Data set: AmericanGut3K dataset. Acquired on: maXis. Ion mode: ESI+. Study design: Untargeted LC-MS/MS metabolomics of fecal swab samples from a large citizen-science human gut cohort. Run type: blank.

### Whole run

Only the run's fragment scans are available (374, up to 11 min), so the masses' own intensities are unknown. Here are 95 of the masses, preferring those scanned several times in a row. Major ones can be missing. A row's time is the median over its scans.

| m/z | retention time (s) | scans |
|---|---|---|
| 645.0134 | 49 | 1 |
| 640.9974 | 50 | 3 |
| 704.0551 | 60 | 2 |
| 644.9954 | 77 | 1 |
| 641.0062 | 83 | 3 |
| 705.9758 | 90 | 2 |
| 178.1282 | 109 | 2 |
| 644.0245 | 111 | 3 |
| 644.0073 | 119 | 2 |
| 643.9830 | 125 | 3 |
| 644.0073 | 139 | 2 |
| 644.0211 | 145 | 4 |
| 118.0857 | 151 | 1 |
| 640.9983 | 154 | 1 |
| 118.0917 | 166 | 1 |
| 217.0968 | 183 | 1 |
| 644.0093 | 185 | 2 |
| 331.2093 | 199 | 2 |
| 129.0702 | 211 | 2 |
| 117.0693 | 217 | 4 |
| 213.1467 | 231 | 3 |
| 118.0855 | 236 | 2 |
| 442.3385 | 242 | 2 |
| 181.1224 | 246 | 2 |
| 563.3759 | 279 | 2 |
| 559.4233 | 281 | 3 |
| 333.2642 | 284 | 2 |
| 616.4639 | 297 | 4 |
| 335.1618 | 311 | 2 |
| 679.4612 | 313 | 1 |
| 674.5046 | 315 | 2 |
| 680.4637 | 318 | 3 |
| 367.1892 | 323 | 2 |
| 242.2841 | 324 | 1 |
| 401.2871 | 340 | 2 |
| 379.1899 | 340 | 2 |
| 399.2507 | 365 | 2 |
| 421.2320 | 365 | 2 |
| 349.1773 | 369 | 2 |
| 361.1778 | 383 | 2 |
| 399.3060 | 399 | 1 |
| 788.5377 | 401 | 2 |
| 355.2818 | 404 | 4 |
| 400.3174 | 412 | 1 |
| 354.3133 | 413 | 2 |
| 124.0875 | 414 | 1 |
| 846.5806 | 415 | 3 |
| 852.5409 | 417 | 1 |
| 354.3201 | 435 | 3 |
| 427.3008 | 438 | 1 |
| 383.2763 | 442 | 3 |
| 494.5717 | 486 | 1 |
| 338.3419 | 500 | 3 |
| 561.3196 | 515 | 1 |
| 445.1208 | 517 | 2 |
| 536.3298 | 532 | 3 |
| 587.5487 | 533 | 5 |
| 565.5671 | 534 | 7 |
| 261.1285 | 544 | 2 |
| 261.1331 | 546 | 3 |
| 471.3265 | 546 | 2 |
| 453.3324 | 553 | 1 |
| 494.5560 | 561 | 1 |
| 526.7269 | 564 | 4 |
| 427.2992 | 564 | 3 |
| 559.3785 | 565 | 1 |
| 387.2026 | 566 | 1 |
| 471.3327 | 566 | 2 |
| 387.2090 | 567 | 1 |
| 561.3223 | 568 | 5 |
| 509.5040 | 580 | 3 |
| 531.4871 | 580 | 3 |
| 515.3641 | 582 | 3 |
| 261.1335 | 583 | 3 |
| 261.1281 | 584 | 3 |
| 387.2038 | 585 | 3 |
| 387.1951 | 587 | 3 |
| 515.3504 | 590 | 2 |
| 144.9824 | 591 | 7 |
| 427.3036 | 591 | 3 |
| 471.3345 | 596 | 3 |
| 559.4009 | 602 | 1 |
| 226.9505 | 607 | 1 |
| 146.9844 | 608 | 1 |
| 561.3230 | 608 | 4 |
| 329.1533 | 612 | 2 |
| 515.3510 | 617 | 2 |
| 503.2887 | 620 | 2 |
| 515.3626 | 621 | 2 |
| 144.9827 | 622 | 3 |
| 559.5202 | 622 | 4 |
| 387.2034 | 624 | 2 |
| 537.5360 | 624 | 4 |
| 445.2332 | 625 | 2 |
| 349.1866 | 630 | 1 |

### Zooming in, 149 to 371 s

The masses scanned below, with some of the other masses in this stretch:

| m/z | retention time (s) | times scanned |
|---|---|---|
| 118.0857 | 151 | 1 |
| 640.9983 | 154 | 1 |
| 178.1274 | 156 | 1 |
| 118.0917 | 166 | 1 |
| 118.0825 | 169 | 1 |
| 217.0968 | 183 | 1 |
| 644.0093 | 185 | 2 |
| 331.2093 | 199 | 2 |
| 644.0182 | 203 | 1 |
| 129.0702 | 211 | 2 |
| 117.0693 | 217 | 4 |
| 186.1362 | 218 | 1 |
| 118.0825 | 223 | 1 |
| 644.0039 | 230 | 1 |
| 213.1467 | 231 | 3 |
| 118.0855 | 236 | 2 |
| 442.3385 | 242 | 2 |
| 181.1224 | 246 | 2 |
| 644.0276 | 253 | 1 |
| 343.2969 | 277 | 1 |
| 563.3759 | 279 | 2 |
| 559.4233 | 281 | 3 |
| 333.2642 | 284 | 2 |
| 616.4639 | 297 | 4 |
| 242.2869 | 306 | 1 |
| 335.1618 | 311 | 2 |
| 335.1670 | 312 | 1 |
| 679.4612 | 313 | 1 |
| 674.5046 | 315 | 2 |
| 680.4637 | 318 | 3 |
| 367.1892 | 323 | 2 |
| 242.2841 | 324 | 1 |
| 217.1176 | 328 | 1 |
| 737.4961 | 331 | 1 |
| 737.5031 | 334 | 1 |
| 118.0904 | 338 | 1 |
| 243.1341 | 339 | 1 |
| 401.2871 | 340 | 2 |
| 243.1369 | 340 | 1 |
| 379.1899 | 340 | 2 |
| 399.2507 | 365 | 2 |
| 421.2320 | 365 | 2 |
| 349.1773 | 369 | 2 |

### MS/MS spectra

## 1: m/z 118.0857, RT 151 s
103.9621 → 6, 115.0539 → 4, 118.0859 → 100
Ion formula probably C5H12NO2+. A better scan would help confirm this.

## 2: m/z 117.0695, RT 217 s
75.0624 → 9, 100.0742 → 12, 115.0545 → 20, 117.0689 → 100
Ion formula probably C9H9+.

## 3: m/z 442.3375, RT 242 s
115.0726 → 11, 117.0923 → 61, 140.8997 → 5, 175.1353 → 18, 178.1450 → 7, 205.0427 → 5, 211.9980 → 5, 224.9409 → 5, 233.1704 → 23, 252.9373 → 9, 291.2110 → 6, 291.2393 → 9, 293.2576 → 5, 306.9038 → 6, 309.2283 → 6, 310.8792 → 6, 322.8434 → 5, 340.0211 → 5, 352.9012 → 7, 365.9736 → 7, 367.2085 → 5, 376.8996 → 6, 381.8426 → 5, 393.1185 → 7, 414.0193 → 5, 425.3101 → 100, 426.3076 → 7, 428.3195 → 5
[M+NH4]+ of C21H44O8; a weak lead is PPG (7), CC(O)COC(C)COC(C)COC(C)COC(C)COC(C)COC(C)CO or something close to it. A better scan would help confirm this. Confidence 0.62.
Fragment ions:
  426.3076 C20H44NO8+
  425.3101 C21H45O8+
  309.2283 C15H33O6+
  175.1353 C12H17N+•
Possible structures for C21H44O8 [M+NH4]+ (probability):
  PPG (7), CC(O)COC(C)COC(C)COC(C)COC(C)COC(C)COC(C)CO (0.37)
  CC(O)COCC(C)OCC(C)OCC(C)OCC(C)OCC(C)OCC(C)O (0.05)
  not listed (0.58)

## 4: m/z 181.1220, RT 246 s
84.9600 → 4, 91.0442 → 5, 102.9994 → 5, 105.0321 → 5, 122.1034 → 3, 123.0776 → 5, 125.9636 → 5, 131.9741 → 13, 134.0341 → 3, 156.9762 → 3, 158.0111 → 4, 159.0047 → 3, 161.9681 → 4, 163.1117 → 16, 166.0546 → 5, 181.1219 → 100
Likely formula C11H16O2 ([M+H]+, ion C11H17O2+).

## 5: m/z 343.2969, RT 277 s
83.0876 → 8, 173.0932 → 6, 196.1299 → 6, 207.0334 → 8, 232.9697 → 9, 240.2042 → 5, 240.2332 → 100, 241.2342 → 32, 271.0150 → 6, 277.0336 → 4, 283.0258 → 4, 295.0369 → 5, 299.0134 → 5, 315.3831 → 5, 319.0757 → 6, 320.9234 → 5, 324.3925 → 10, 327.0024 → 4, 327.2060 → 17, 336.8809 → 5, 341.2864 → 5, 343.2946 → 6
Composition C19H39N2O3+; not identified further. Confidence 0.98. Class: Carboxylic acids and derivatives. A better scan would help confirm this.
Fragment ions:
  343.2946 C19H39N2O3+ (precursor)
  240.2332 C15H30NO+

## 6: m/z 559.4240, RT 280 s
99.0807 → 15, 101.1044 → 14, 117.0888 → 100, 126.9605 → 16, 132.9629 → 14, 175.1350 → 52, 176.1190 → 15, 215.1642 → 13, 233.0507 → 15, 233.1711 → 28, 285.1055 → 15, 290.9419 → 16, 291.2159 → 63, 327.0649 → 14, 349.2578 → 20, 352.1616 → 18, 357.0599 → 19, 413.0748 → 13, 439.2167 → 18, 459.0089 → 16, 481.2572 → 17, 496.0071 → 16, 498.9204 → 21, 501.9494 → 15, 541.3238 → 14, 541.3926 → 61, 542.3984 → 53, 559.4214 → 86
Mass differences fit NH3 to 542.3984. Low-mass fragments fit 99.0807 C6H11O+. No formula scored well. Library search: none.

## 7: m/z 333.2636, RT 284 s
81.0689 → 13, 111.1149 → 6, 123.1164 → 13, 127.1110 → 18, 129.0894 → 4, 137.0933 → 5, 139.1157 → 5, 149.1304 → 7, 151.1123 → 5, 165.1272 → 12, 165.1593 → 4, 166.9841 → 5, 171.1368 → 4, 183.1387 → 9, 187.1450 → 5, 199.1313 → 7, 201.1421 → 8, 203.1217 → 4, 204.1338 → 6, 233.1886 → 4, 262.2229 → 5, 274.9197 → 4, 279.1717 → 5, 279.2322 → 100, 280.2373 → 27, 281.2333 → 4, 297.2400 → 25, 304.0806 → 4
Likely formula C18H36O5 ([M+H]+, ion C18H37O5+). Confidence 0.84.
Fragment ions:
  297.2400 C18H33O3+
  279.2322 C18H31O2+
  183.1387 C11H19O2+
  171.1368 C10H19O2+
  165.1272 C11H17O+
  151.1123 C10H15O+
  127.1110 C8H15O+
  123.1164 C9H15+
  81.0689 C6H9+
Possible structures for C18H36O5 [M+H]+ (probability):
  9,10,12-trihydroxyoctadecanoic acid, CCCCCCC(O)CC(O)C(O)CCCCCCCC(=O)O (0.08)
  Isophloionolic acid, O=C(O)CCCCCCCC(O)C(O)CCCCCCCCO (0.05)
  9,10,13-trihydroxystearic acid, CCCCCC(O)CCC(O)C(O)CCCCCCCC(=O)O (0.04)
  not listed (0.83)

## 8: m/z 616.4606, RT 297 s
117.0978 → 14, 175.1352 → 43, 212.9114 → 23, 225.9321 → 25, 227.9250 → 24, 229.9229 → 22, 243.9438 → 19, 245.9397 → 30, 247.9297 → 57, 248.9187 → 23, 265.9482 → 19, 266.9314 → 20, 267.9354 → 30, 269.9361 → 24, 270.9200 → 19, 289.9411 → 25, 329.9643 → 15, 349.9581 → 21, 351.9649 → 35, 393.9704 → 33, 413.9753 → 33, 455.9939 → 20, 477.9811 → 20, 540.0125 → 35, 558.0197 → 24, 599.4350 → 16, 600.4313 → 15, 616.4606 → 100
Ion formula probably C30H66NO11+. A better scan would help confirm this. Much of the strong signal is not assigned to this ion.

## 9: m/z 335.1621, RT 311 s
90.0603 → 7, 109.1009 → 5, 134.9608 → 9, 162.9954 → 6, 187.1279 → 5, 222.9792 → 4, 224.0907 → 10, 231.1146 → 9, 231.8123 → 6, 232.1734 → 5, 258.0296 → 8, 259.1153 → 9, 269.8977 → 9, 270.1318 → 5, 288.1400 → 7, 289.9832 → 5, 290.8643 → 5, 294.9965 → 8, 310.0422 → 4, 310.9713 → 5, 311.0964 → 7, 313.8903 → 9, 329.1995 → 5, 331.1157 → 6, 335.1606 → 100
Ion formula probably C20H24NaO3+. This ion alone may not settle the call.

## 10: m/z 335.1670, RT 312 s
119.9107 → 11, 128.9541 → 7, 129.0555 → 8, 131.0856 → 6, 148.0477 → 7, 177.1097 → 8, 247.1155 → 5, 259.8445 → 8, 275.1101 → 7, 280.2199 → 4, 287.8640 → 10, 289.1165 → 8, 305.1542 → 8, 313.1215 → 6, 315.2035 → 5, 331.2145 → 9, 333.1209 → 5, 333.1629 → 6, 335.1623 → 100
Ion formula probably C17H28NaO3S+. This ion alone may not settle the call.

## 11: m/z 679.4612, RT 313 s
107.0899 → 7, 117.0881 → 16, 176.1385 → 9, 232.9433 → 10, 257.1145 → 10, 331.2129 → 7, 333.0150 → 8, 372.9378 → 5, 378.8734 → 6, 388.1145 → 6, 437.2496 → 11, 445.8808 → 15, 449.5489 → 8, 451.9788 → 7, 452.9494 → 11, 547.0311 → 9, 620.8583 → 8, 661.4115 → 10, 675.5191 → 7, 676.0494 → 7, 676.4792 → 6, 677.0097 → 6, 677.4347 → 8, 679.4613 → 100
Ion formula probably C33H68NaO12+. This ion alone may not settle the call.

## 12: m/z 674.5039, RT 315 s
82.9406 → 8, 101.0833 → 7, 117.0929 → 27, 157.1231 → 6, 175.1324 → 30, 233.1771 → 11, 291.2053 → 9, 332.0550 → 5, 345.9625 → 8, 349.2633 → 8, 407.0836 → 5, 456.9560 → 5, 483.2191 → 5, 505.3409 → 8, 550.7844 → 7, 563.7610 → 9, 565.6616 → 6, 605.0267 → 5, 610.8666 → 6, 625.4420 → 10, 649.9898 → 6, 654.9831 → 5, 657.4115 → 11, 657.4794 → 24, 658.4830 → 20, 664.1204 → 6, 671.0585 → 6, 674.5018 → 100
Composition C33H72NO12+; not identified further. A better scan would help confirm this.

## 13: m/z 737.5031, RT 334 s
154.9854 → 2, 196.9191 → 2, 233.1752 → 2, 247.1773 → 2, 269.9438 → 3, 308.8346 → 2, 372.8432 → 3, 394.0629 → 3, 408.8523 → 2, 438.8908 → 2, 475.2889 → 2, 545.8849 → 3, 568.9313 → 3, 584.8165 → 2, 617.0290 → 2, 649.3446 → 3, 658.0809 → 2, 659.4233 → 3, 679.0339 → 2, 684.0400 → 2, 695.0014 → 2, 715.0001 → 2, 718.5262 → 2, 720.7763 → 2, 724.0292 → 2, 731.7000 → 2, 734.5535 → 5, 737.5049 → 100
Composition C36H74NaO13+; not identified further. This ion alone may not settle the call.

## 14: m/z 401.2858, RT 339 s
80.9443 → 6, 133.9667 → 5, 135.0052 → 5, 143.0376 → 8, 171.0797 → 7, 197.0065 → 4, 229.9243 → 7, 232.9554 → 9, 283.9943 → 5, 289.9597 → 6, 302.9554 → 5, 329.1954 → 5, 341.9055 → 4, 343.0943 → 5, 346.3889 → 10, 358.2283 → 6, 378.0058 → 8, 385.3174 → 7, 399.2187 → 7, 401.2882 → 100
Ion formula probably C20H42NaO6+. This ion alone may not settle the call.

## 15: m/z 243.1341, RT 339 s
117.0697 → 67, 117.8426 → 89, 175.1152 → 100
Ion formula probably C14H20NaO2+. A better scan would help confirm this.

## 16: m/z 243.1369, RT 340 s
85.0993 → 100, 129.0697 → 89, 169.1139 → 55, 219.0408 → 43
Ion formula probably C14H20NaO2+. A better scan would help confirm this.

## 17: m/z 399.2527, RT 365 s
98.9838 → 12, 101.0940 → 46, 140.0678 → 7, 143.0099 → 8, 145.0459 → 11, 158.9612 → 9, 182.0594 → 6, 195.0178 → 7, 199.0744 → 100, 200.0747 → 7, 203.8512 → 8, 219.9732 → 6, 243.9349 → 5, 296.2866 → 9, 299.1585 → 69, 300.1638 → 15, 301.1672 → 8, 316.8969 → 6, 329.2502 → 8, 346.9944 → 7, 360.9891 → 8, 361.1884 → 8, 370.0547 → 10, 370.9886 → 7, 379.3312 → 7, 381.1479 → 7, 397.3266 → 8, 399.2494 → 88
Composition C18H40O7P+; not identified further. A better scan would help confirm this.

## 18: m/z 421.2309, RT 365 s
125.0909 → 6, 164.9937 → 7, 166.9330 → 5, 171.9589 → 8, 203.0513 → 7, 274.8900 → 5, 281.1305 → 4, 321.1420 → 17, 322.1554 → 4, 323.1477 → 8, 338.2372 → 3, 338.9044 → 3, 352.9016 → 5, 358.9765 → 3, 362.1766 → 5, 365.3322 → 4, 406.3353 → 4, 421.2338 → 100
Composition C18H39NaO7P+; not identified further. A better scan would help confirm this.

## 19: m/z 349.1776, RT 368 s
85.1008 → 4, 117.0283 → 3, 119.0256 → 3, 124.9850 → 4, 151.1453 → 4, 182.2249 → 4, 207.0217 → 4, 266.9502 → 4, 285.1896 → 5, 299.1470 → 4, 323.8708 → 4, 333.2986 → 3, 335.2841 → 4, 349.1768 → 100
Ion formula probably C21H26NaO3+. This ion alone may not settle the call.

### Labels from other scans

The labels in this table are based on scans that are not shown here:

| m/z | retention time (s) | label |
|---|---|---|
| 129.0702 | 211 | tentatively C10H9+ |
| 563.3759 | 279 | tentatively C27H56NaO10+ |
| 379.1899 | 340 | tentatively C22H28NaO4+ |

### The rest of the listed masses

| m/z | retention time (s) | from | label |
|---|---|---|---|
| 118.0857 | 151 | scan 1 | tentatively C5H12NO2+ |
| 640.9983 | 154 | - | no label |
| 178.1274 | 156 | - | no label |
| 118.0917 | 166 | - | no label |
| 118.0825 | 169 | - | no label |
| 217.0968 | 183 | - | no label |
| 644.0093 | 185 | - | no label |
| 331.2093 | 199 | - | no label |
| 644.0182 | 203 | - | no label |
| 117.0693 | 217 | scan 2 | tentatively C9H9+ |
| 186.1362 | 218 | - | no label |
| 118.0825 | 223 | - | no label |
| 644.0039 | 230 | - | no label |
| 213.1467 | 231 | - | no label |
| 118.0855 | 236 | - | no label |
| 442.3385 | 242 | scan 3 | tentatively PPG (7) or an isomer, C21H44O8 [M+NH4]+, usually a lab contaminant |
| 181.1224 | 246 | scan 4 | probably C11H16O2 [M+H]+ |
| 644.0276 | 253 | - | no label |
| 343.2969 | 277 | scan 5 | probably C19H39N2O3+ |
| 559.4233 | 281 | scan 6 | no label |
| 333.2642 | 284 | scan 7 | probably C18H36O5 [M+H]+ |
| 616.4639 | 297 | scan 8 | tentatively C30H66NO11+ (the spectrum may be mixed) |
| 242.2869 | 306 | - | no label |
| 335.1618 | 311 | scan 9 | tentatively C20H24NaO3+ |
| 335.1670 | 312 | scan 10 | tentatively C17H28NaO3S+ |
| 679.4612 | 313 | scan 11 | tentatively C33H68NaO12+ |
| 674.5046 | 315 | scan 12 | probably C33H72NO12+ |
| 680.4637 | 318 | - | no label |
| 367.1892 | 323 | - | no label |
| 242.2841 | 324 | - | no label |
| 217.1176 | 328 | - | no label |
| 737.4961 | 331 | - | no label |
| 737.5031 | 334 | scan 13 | probably C36H74NaO13+ |
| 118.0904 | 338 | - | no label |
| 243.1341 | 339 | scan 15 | tentatively C14H20NaO2+ |
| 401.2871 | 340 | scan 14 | tentatively C20H42NaO6+ |
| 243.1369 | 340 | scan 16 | tentatively C14H20NaO2+ |
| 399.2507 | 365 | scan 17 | probably C18H40O7P+ |
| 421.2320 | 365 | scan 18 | probably C18H39NaO7P+ |
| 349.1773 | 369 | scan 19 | tentatively C21H26NaO3+ |